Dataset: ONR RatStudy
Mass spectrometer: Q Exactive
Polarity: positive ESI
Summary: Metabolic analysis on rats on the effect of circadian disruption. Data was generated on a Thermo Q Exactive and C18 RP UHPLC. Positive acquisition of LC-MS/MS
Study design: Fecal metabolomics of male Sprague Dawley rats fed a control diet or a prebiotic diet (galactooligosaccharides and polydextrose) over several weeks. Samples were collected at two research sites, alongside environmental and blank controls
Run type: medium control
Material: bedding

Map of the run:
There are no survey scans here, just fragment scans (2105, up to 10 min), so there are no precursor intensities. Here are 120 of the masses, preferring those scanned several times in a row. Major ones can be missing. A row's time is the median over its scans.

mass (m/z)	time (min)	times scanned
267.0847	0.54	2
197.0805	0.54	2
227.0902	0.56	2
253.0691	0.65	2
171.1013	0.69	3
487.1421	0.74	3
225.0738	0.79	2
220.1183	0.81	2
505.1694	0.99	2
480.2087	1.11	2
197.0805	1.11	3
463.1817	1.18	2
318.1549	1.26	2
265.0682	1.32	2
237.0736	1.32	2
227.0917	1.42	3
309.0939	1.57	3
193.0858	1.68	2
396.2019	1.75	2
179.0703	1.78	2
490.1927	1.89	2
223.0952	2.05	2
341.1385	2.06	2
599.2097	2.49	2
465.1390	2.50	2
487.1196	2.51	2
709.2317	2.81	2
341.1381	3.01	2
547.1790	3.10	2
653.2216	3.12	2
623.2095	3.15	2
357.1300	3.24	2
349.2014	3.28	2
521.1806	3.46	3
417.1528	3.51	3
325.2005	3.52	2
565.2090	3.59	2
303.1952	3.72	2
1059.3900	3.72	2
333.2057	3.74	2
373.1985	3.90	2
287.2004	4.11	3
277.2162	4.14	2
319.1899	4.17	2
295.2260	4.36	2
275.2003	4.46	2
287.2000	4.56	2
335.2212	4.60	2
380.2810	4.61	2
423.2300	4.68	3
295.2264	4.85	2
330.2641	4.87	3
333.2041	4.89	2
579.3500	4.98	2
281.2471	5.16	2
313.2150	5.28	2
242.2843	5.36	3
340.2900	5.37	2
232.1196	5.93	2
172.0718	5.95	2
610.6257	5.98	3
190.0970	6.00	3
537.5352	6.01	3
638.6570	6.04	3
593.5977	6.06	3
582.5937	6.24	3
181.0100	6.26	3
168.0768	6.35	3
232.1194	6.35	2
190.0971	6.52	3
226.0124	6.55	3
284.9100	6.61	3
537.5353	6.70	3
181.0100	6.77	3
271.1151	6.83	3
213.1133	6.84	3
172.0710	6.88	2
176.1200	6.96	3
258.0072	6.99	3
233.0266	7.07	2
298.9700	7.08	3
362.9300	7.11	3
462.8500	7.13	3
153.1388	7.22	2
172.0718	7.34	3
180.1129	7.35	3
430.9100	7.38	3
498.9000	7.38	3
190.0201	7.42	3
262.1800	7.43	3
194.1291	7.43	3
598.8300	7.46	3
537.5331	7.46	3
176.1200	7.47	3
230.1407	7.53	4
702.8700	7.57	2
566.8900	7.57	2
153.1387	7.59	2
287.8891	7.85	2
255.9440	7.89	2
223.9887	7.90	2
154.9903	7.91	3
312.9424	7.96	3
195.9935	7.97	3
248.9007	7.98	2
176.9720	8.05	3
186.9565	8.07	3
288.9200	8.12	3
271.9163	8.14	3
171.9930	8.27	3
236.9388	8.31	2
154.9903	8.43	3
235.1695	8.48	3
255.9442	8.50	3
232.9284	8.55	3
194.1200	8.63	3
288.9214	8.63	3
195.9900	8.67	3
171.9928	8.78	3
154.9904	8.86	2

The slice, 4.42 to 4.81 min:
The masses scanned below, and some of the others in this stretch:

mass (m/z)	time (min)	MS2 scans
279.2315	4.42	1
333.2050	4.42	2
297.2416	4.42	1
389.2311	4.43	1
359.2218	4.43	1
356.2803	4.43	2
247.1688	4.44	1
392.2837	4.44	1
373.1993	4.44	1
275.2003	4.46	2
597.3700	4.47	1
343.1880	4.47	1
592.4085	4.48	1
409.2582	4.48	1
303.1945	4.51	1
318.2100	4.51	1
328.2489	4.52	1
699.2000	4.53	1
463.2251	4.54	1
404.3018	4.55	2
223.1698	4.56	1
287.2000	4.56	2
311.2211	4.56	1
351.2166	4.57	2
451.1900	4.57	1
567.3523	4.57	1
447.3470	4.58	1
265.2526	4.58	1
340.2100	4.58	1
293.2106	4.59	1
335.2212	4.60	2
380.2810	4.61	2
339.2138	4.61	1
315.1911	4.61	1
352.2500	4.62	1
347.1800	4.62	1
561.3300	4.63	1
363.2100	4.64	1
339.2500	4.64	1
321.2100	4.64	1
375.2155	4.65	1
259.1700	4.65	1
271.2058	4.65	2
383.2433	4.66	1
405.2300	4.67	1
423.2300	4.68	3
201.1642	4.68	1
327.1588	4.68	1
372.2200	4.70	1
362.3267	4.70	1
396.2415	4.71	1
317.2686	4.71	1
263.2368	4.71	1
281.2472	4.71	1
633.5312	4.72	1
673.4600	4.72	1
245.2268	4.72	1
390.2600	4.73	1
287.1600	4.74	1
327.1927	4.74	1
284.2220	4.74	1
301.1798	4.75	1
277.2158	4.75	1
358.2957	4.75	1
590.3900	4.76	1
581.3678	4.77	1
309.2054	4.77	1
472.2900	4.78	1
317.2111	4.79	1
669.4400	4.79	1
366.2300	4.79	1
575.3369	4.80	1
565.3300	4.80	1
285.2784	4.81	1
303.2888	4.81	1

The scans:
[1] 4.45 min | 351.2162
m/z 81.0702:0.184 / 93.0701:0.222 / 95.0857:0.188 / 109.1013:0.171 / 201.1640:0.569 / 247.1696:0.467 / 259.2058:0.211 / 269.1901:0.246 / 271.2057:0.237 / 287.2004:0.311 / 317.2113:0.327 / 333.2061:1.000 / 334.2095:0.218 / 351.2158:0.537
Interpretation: Composition C20H31O5+; not identified further. Estimated probability 1.00.
Annotated peaks:
81.0702 = C6H9+
93.0701 = C7H9+
95.0857 = C7H11+
109.1013 = C8H13+
201.1640 = C15H21+
247.1696 = C16H23O2+
259.2058 = C18H27O+ loss of C2H4O4
269.1901 = C19H25O+
271.2057 = C19H27O+ loss of CH4O4
287.2004 = C19H27O2+ loss of CH2O2 + H2O
333.2061 = C20H29O4+ loss of H2O
351.2158 = C20H31O5+ precursor

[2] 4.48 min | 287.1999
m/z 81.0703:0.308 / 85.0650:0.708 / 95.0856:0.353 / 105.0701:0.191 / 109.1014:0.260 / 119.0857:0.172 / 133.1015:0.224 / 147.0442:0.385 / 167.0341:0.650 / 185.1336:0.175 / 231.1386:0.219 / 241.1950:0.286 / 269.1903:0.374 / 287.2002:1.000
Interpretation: Composition C19H27O2+; not identified further. A better scan would help confirm this. Estimated probability 0.96.
Annotated peaks:
81.0703 = C6H9+
85.0650 = C5H9O+
95.0856 = C7H11+
105.0701 = C8H9+
109.1014 = C8H13+
119.0857 = C9H11+
133.1015 = C10H13+
147.0442 = C9H7O2+
185.1336 = C14H17+
231.1386 = C15H19O2+ loss of C4H8
241.1950 = C18H25+ loss of CH2O2
269.1903 = C19H25O+ loss of H2O
287.2002 = C19H27O2+ precursor

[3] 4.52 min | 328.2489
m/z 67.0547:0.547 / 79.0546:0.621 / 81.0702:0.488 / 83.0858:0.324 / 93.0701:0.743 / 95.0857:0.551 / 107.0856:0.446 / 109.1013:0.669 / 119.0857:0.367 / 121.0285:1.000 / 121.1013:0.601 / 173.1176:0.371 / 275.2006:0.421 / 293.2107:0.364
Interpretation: C18H34NO4+; most likely C18H30O4 as [M+NH4]+. No structure assigned. Estimated probability 0.95.
Annotated peaks:
67.0547 = C5H7+
79.0546 = C6H7+
81.0702 = C6H9+
83.0858 = C6H11+
93.0701 = C7H9+
95.0857 = C7H11+
107.0856 = C8H11+
109.1013 = C8H13+
119.0857 = C9H11+
121.0285 = C7H5O2+
121.1013 = C9H13+
173.1176 = C9H17O3+
275.2006 = C18H27O2+ loss of 2 H2O + NH3
293.2107 = C18H29O3+ loss of H2O + NH3

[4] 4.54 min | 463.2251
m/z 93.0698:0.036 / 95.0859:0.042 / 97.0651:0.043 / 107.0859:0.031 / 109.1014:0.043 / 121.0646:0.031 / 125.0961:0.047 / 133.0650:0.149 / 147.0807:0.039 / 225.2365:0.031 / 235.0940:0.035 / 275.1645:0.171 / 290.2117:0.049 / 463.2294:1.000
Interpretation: Small ions: 109.1014 C8H13+, 107.0859 C8H11+, 97.0651 C6H9O+, 95.0859 C7H11+, 93.0698 C7H9+. No confident formula. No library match.

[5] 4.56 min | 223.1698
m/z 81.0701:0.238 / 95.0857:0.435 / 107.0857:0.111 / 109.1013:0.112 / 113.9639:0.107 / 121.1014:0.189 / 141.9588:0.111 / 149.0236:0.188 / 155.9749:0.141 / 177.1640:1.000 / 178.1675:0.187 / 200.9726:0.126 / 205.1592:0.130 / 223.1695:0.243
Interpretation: C14H23O2+; most likely C14H22O2 as [M+H]+. No structure assigned. Estimated probability 0.95.
Candidates for C14H22O2 [M+H]+, with the chance of each:
CC(C)=CCCC1=CCCC(C)(C(=O)O)C1, p=5%
CC1CCC2C(CCC3COC(=O)C32C)C1, p=4%
14-oxadispiro[5.0.67.26]pentadecan-15-one, O=C1OC2(CCCCCC2)C12CCCCC2, p=3%
2,2,9-trimethyl-11-oxatricyclo[7.2.1.01,6]dodecan-10-one, CC12CCC3CCCC(C)(C)C3(C1)OC2=O, p=3%
not listed, p=85%
Annotated peaks:
81.0701 = C6H9+
95.0857 = C7H11+
107.0857 = C8H11+
109.1013 = C8H13+
121.1014 = C9H13+
177.1640 = C13H21+ loss of CH2O2
205.1592 = C14H21O+ loss of H2O
223.1695 = C14H23O2+ precursor

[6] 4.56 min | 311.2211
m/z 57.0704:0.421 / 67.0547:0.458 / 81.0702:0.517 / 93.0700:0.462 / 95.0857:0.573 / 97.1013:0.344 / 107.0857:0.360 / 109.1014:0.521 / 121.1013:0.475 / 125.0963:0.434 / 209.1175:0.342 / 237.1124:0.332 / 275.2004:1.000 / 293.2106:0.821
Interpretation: Elutes with scan 3, and the two masses fit one molecule, C18H30O4, as [M+NH4]+ there and [M+H]+ here. That would make the ion C18H31O4+.
Annotated peaks:
57.0704 = C4H9+
67.0547 = C5H7+
81.0702 = C6H9+
93.0700 = C7H9+
95.0857 = C7H11+
97.1013 = C7H13+
107.0857 = C8H11+
109.1014 = C8H13+
121.1013 = C9H13+
125.0963 = C8H13O+
209.1175 = C12H17O3+
275.2004 = C18H27O2+ loss of 2 H2O
293.2106 = C18H29O3+ loss of H2O

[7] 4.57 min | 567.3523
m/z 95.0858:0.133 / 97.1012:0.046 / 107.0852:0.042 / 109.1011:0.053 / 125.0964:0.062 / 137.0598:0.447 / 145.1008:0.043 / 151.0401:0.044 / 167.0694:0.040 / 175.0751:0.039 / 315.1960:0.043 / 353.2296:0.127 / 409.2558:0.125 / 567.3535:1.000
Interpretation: Small ions: 145.1008 C11H13+, 109.1011 C8H13+, 107.0852 C8H11+, 97.1012 C7H13+, 95.0858 C7H11+. No confident formula. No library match.

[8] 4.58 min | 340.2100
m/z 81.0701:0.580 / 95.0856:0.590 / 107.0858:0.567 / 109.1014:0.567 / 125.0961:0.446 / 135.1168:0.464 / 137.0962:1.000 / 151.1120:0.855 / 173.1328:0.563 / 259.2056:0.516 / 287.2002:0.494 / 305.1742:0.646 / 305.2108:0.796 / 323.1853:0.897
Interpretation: Losses from the precursor: NH3 to 323.1853, H2O + NH3 to 305.1742. Ranked ion formulas (unconfirmed): C18H30NO5+ 0.57. If right, neutral C18H26O5, [M+NH4]+. If C18H30NO5+: fragment formulas: 323.1853 C18H27O5+, 305.1742 C18H25O4+, 173.1328 C13H17+, 151.1120 C10H15O+, 137.0962 C9H13O+, 135.1168 C10H15+, 125.0961 C8H13O+, 109.1014 C8H13+, 107.0858 C8H11+, 95.0856 C7H11+, 81.0701 C6H9+. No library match.

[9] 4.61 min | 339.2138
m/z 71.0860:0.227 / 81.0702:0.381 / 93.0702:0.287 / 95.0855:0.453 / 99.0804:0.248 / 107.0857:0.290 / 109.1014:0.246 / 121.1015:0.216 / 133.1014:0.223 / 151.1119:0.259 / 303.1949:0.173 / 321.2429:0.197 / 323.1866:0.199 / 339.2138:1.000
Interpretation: Small ions: 133.1014 C10H13+, 121.1015 C9H13+, 109.1014 C8H13+, 107.0857 C8H11+, 95.0855 C7H11+, 93.0702 C7H9+, 81.0702 C6H9+, 71.0860 C5H11+. Ranked ion formulas (unconfirmed): C17H32NaO5+ 0.26. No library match.

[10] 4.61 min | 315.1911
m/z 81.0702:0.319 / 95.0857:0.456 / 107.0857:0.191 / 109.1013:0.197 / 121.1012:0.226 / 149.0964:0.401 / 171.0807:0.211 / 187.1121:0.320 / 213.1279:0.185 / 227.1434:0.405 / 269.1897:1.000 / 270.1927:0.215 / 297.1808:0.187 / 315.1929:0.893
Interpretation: Best ion formula, uncertain: C18H28NaO3+. This ion alone may not settle the call. Estimated probability 0.64.
Annotated peaks:
81.0702 = C6H9+
95.0857 = C7H11+
107.0857 = C8H11+
109.1013 = C8H13+
121.1012 = C9H13+
149.0964 = C10H13O+
171.0807 = C12H11O+
187.1121 = C13H15O+
213.1279 = C15H17O+
227.1434 = C16H19O+
315.1929 = C18H28NaO3+ precursor

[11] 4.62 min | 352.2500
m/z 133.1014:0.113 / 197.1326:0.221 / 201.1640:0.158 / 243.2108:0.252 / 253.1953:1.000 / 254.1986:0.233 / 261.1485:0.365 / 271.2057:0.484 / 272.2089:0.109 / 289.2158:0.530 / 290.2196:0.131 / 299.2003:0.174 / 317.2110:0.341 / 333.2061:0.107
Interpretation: C20H34NO4+; most likely C20H30O4 as [M+NH4]+. No structure assigned. Estimated probability 0.98.
Annotated peaks:
133.1014 = C10H13+
201.1640 = C15H21+
243.2108 = C18H27+
253.1953 = C19H25+
271.2057 = C19H27O+
289.2158 = C19H29O2+ loss of CH5NO2
299.2003 = C20H27O2+ loss of 2 H2O + NH3
317.2110 = C20H29O3+ loss of H2O + NH3

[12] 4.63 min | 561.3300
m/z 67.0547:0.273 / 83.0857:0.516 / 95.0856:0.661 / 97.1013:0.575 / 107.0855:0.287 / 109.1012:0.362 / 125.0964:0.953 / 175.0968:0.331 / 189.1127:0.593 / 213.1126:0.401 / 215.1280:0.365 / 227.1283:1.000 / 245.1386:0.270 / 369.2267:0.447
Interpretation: Best ion formula, uncertain: C28H49O11+.
Annotated peaks:
67.0547 = C5H7+
83.0857 = C6H11+
95.0856 = C7H11+
97.1013 = C7H13+
107.0855 = C8H11+
109.1012 = C8H13+
125.0964 = C8H13O+
175.0968 = C8H15O4+
189.1127 = C9H17O4+
213.1126 = C11H17O4+
215.1280 = C11H19O4+
227.1283 = C12H19O4+
245.1386 = C12H21O5+
369.2267 = C20H33O6+

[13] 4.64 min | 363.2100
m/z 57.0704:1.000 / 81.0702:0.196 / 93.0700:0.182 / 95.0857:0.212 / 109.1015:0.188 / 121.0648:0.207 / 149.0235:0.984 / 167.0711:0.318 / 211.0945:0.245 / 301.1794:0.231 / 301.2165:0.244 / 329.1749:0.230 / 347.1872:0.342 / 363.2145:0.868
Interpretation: Small ions: 109.1015 C8H13+, 95.0857 C7H11+, 93.0700 C7H9+, 81.0702 C6H9+, 57.0704 C4H9+. No confident formula. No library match.

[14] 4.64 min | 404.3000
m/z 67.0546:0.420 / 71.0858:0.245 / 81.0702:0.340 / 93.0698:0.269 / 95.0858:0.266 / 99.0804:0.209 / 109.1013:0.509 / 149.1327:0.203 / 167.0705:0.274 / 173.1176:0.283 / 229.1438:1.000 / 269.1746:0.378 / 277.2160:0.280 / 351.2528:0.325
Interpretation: C21H42NO6+; most likely C21H38O6 as [M+NH4]+. No structure assigned. Estimated probability 0.96.
Annotated peaks:
67.0546 = C5H7+
71.0858 = C5H11+
81.0702 = C6H9+
93.0698 = C7H9+
95.0858 = C7H11+
99.0804 = C6H11O+
109.1013 = C8H13+
149.1327 = C11H17+
167.0705 = C9H11O3+
173.1176 = C9H17O3+
229.1438 = C12H21O4+
277.2160 = C18H29O2+
351.2528 = C21H35O4+ loss of 2 H2O + NH3

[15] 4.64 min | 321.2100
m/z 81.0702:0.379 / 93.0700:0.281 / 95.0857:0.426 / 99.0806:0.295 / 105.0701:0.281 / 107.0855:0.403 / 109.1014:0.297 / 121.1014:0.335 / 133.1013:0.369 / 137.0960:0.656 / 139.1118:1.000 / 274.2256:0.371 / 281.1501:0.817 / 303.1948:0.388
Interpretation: Small ions: 133.1013 C10H13+, 121.1014 C9H13+, 109.1014 C8H13+, 107.0855 C8H11+, 105.0701 C8H9+, 95.0857 C7H11+, 93.0700 C7H9+, 81.0702 C6H9+. No confident formula. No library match.

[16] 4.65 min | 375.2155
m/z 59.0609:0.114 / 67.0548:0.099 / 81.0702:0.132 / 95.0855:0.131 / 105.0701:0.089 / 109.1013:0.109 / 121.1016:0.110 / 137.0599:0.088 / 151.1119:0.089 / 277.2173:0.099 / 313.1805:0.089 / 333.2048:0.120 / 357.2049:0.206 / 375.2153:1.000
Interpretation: Best ion formula, uncertain: C22H31O5+. Estimated probability 0.86.
Annotated peaks:
67.0548 = C5H7+
81.0702 = C6H9+
95.0855 = C7H11+
105.0701 = C8H9+
109.1013 = C8H13+
121.1016 = C9H13+
137.0599 = C8H9O2+
151.1119 = C10H15O+
277.2173 = C18H29O2+ loss of C4H2O3
313.1805 = C20H25O3+ loss of C2H6O2
333.2048 = C20H29O4+ loss of C2H2O
357.2049 = C22H29O4+ loss of H2O
375.2153 = C22H31O5+ precursor

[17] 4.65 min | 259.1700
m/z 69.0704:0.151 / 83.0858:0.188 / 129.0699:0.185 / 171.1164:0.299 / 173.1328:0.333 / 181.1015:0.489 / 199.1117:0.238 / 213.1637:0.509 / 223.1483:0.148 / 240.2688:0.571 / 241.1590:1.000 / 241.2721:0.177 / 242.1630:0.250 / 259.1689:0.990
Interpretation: C17H23O2+; most likely C17H22O2 as [M+H]+. No structure assigned. Estimated probability 0.72.
Annotated peaks:
69.0704 = C5H9+
83.0858 = C6H11+
129.0699 = C10H9+
171.1164 = C13H15+ loss of C4H8O2
173.1328 = C13H17+ loss of C4H6O2
181.1015 = C14H13+
199.1117 = C14H15O+ loss of C3H8O
213.1637 = C16H21+ loss of CH2O2
223.1483 = C17H19+ loss of 2 H2O
241.1590 = C17H21O+ loss of H2O
259.1689 = C17H23O2+ precursor

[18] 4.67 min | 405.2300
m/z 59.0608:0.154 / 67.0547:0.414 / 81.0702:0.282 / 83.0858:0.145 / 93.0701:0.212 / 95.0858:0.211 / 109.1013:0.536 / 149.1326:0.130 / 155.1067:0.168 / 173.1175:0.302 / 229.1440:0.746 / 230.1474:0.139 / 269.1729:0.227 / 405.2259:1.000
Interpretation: Small ions: 149.1326 C11H17+, 109.1013 C8H13+, 95.0858 C7H11+, 93.0701 C7H9+, 83.0858 C6H11+, 81.0702 C6H9+, 67.0547 C5H7+, 59.0608 C2H7N2+. No confident formula. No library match.

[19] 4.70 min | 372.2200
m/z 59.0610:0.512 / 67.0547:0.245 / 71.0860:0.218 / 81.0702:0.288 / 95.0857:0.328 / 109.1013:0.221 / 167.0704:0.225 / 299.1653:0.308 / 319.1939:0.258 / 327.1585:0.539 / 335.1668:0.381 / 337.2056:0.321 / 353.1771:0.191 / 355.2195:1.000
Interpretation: Small ions: 109.1013 C8H13+, 95.0857 C7H11+, 81.0702 C6H9+, 71.0860 C5H11+, 67.0547 C5H7+, 59.0610 C2H7N2+. No confident formula. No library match.

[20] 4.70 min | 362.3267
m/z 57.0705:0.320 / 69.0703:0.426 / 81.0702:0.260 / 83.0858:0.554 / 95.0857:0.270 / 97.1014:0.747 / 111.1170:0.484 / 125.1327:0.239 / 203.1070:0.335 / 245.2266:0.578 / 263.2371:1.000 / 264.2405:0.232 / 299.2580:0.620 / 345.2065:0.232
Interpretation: C20H44NO4+; most likely C20H40O4 as [M+NH4]+. No structure assigned. Estimated probability 0.93.
Annotated peaks:
57.0705 = C4H9+
69.0703 = C5H9+
81.0702 = C6H9+
83.0858 = C6H11+
95.0857 = C7H11+
97.1014 = C7H13+
111.1170 = C8H15+
125.1327 = C9H17+
245.2266 = C18H29+
263.2371 = C18H31O+
299.2580 = C18H35O3+

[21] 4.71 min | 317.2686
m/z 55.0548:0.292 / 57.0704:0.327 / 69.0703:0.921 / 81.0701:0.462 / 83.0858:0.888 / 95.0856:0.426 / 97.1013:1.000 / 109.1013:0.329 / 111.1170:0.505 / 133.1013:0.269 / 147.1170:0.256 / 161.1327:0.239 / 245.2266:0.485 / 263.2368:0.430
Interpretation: Likely 9,10-Dihydroxystearic acid, CCCCCCCCC(O)C(O)CCCCCCCC(=O)O or a close isomer (C18H36O4, [M+H]+). Estimated probability 0.83. Class: Fatty Acyls.
Annotated peaks:
55.0548 = C4H7+
57.0704 = C4H9+
69.0703 = C5H9+
81.0701 = C6H9+
83.0858 = C6H11+
95.0856 = C7H11+
97.1013 = C7H13+
109.1013 = C8H13+
111.1170 = C8H15+
133.1013 = C10H13+
147.1170 = C11H15+
161.1327 = C12H17+
245.2266 = C18H29+
263.2368 = C18H31O+ loss of 3 H2O

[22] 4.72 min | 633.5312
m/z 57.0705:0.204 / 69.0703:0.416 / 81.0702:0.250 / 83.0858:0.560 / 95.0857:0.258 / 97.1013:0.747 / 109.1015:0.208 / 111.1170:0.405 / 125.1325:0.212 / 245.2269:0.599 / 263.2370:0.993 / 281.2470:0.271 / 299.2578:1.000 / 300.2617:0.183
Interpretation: Elutes with scan 21, and the two masses fit one molecule, C18H36O4, as [M+H]+ there and [2M+H]+ here. That would make the ion C36H73O8+.
Annotated peaks:
57.0705 = C4H9+
69.0703 = C5H9+
81.0702 = C6H9+
83.0858 = C6H11+
95.0857 = C7H11+
97.1013 = C7H13+
109.1015 = C8H13+
111.1170 = C8H15+
125.1325 = C9H17+
245.2269 = C18H29+
263.2370 = C18H31O+
281.2470 = C18H33O2+
299.2578 = C18H35O3+

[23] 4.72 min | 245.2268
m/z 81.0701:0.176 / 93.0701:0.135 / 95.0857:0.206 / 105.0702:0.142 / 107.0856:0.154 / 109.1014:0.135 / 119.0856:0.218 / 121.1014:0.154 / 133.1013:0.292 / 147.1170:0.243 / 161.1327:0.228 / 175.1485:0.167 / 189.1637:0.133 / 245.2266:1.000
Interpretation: Composition C18H29+; not identified further. Estimated probability 1.00.
Annotated peaks:
81.0701 = C6H9+
93.0701 = C7H9+
95.0857 = C7H11+
105.0702 = C8H9+
107.0856 = C8H11+
109.1014 = C8H13+
119.0856 = C9H11+
121.1014 = C9H13+
133.1013 = C10H13+
147.1170 = C11H15+ loss of C7H14
161.1327 = C12H17+ loss of C6H12
175.1485 = C13H19+ loss of C5H10
189.1637 = C14H21+ loss of C4H8
245.2266 = C18H29+ precursor

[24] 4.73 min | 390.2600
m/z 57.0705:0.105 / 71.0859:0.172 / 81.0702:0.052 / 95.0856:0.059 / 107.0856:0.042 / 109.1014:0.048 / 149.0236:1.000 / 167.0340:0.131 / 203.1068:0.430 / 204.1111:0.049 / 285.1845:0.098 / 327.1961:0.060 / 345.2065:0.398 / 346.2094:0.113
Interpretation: Small ions: 95.0856 C7H11+, 81.0702 C6H9+, 71.0859 C5H11+, 57.0705 C4H9+. No confident formula. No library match.

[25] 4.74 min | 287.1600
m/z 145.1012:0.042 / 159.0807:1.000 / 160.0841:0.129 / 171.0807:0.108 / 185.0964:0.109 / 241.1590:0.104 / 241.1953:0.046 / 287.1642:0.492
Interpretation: Ranked ion formulas (unconfirmed): C13H23N2O5+ 0.20. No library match.

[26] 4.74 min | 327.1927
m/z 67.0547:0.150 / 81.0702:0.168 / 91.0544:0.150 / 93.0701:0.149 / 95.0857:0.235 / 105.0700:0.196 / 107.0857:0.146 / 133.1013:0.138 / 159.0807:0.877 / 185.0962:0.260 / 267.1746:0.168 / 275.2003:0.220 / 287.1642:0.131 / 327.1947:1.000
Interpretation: Small ions: 133.1013 C10H13+, 107.0857 C8H11+, 105.0700 C8H9+, 95.0857 C7H11+, 93.0701 C7H9+, 91.0544 C7H7+, 81.0702 C6H9+, 67.0547 C5H7+. Ranked ion formulas (unconfirmed): C19H28NaO3+ 0.09. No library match.

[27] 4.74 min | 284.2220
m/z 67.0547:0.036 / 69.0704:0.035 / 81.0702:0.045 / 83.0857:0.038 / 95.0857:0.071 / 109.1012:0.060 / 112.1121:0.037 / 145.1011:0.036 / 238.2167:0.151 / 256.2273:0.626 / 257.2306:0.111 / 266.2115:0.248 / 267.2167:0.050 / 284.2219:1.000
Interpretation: Composition C16H30NO3+; not identified further. Estimated probability 0.96.
Annotated peaks:
67.0547 = C5H7+
69.0704 = C5H9+
81.0702 = C6H9+
83.0857 = C6H11+
95.0857 = C7H11+
109.1012 = C8H13+
112.1121 = C7H14N+
145.1011 = C11H13+
238.2167 = C15H28NO+ loss of CH2O2
256.2273 = C15H30NO2+ loss of CO
266.2115 = C16H28NO2+ loss of H2O
284.2219 = C16H30NO3+ precursor

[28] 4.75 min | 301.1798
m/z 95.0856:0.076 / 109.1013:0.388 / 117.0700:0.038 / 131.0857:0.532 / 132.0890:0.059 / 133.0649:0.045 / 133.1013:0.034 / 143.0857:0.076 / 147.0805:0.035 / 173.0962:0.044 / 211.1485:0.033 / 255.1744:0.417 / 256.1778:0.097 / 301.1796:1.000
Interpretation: Composition C19H25O3+; not identified further. Estimated probability 1.00. Class: Prenol lipids.
Annotated peaks:
95.0856 = C7H11+
109.1013 = C8H13+
117.0700 = C9H9+
131.0857 = C10H11+
133.0649 = C9H9O+
133.1013 = C10H13+
143.0857 = C11H11+
147.0805 = C10H11O+
173.0962 = C12H13O+
211.1485 = C16H19+ loss of C3H6O3
255.1744 = C18H23O+ loss of CH2O2
301.1796 = C19H25O3+ precursor

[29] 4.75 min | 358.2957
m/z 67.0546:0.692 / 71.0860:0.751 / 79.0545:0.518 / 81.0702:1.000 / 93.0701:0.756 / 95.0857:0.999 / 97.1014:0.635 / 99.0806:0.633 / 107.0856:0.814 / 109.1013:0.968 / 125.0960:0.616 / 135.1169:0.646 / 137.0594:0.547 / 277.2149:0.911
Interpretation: C20H40NO4+; most likely C20H36O4 as [M+NH4]+. No structure assigned. Estimated probability 0.92.
Annotated peaks:
67.0546 = C5H7+
71.0860 = C5H11+
79.0545 = C6H7+
81.0702 = C6H9+
93.0701 = C7H9+
95.0857 = C7H11+
97.1014 = C7H13+
99.0806 = C6H11O+
107.0856 = C8H11+
109.1013 = C8H13+
125.0960 = C8H13O+
135.1169 = C10H15+
137.0594 = C8H9O2+
277.2149 = C18H29O2+

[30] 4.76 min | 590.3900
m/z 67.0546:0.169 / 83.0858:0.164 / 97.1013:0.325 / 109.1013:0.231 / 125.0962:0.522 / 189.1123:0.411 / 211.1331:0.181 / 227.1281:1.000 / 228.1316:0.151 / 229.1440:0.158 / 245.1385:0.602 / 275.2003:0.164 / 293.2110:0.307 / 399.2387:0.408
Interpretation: Ranked ion formulas (unconfirmed): C30H56NO10+ 0.50. If C30H56NO10+: fragments: 399.2387 C21H35O7+, 293.2110 C18H29O3+, 275.2003 C18H27O2+, 245.1385 C12H21O5+, 229.1440 C12H21O4+, 227.1281 C12H19O4+, 211.1331 C12H19O3+, 189.1123 C9H17O4+, 125.0962 C8H13O+, 109.1013 C8H13+, 97.1013 C7H13+, 83.0858 C6H11+, 67.0546 C5H7+. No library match.

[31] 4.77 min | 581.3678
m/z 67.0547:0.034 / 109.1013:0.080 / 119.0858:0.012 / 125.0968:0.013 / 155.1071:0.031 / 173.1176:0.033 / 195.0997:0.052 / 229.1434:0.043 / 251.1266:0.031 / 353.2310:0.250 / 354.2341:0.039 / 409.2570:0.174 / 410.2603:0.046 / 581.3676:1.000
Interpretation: Small ions: 155.1071 C9H15O2+, 125.0968 C8H13O+, 109.1013 C8H13+, 67.0547 C5H7+. No confident formula. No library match.

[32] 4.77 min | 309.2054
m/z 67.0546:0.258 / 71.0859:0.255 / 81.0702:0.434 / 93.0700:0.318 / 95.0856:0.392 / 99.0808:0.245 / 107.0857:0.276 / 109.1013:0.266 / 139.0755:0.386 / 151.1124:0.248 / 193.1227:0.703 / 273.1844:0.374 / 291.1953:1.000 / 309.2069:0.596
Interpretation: A weak lead: FA 18:4;O2, C18H28O4, [M+H]+. Estimated probability 0.57.
Annotated peaks:
67.0546 = C5H7+
71.0859 = C5H11+
81.0702 = C6H9+
93.0700 = C7H9+
95.0856 = C7H11+
99.0808 = C6H11O+
107.0857 = C8H11+
109.1013 = C8H13+
139.0755 = C8H11O2+
151.1124 = C10H15O+
193.1227 = C12H17O2+
273.1844 = C18H25O2+ loss of 2 H2O
291.1953 = C18H27O3+ loss of H2O
309.2069 = C18H29O4+ precursor

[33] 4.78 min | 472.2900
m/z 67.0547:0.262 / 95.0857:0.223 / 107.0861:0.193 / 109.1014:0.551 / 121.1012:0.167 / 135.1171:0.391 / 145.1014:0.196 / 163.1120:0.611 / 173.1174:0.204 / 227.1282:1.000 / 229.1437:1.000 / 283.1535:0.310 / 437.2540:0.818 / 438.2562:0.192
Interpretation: C24H42NO8+; most likely C24H38O8 as [M+NH4]+. No structure assigned. Estimated probability 0.91.
Annotated peaks:
67.0547 = C5H7+
95.0857 = C7H11+
107.0861 = C8H11+
109.1014 = C8H13+
121.1012 = C9H13+
135.1171 = C10H15+
145.1014 = C11H13+
163.1120 = C11H15O+
173.1174 = C9H17O3+
227.1282 = C12H19O4+
229.1437 = C12H21O4+
283.1535 = C15H23O5+
437.2540 = C24H37O7+ loss of H2O + NH3

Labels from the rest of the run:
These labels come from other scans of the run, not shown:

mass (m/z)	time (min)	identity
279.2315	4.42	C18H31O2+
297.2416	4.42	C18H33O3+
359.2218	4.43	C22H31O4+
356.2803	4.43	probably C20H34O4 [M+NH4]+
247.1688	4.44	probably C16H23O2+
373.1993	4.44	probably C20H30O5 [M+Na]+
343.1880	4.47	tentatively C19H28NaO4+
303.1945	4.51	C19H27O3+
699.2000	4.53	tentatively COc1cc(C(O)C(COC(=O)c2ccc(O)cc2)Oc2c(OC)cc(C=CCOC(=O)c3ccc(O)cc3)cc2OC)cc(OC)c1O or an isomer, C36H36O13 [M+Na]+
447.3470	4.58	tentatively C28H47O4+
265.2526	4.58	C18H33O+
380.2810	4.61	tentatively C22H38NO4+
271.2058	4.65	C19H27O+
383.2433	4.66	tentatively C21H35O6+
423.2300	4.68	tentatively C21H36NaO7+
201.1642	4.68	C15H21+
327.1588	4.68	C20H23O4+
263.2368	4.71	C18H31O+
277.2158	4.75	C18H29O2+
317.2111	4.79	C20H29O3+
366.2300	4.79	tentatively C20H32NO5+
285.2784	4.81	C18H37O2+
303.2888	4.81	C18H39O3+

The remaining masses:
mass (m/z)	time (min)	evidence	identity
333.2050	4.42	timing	probably [M+H-H2O]+ of the molecule that gives 373.1993 (C20H30O5)
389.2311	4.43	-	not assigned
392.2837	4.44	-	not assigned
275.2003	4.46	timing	probably [M+H-2H2O]+ of the molecule that gives 328.2489 (C18H30O4)
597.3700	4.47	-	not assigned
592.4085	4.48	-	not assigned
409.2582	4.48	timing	probably [M+Na]+ of the molecule that gives 404.3018 (C21H38O6)
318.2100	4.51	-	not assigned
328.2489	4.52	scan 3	probably C18H30O4 [M+NH4]+
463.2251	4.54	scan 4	not assigned
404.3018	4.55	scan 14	probably C21H38O6 [M+NH4]+
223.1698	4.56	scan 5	probably C14H22O2 [M+H]+
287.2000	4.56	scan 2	probably C19H27O2+
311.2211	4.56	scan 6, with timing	probably [M+H]+ of the molecule that gives 328.2489 (C18H30O4)
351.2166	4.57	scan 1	C20H31O5+
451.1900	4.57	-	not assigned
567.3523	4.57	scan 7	not assigned
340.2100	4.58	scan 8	not assigned
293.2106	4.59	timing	probably [M+H-H2O]+ of the molecule that gives 328.2489 (C18H30O4)
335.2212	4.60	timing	probably [M+H]+ of the molecule that gives 352.2500 (C20H30O4)
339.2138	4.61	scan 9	not assigned
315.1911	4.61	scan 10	tentatively C18H28NaO3+
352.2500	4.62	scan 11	probably C20H30O4 [M+NH4]+
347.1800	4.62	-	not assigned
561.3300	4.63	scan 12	tentatively C28H49O11+
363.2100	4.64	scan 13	not assigned
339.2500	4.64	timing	probably [M+Na]+ of the molecule that gives 317.2686 (likely 9,10-Dihydroxystearic acid or an isomer)
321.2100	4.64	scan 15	not assigned
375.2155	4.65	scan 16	tentatively C22H31O5+
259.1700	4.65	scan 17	probably C17H22O2 [M+H]+
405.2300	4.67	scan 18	not assigned
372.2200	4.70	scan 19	not assigned
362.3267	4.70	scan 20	probably C20H40O4 [M+NH4]+
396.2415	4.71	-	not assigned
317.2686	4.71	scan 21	likely 9,10-Dihydroxystearic acid or an isomer, C18H36O4 [M+H]+
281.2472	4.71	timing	probably [M+H-2H2O]+ of the molecule that gives 317.2686 (likely 9,10-Dihydroxystearic acid or an isomer)
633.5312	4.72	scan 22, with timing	probably [2M+H]+ of the molecule that gives 317.2686 (likely 9,10-Dihydroxystearic acid or an isomer)
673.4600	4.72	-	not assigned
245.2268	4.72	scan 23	C18H29+
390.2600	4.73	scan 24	not assigned
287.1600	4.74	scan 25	not assigned
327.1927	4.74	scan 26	not assigned
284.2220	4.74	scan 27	C16H30NO3+
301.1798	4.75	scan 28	C19H25O3+
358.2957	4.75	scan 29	probably C20H36O4 [M+NH4]+
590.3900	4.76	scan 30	not assigned
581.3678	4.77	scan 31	not assigned
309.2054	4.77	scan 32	tentatively FA 18:4;O2, C18H28O4 [M+H]+
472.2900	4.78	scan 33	probably C24H38O8 [M+NH4]+
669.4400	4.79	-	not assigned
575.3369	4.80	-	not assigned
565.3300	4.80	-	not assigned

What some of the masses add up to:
- At 4.44 min, 2 masses probably come from one molecule, C20H30O5: 373.1993 [M+Na]+ and 333.2050 [M+H-H2O]+.
- At 4.52 min, 4 masses probably come from one molecule, C18H30O4: 328.2489 [M+NH4]+, 311.2211 [M+H]+, 293.2106 [M+H-H2O]+ and 275.2003 [M+H-2H2O]+.
- At 4.55 min, 2 masses probably come from one molecule, C21H38O6: 404.3018 [M+NH4]+ and 409.2582 [M+Na]+.
- At 4.62 min, 2 masses probably come from one molecule, C20H30O4: 352.2500 [M+NH4]+ and 335.2212 [M+H]+.
- At 4.71 min, 4 masses probably come from one molecule, likely 9,10-Dihydroxystearic acid or an isomer (C18H36O4): 317.2686 [M+H]+, 339.2500 [M+Na]+, 281.2472 [M+H-2H2O]+ and 633.5312 [2M+H]+.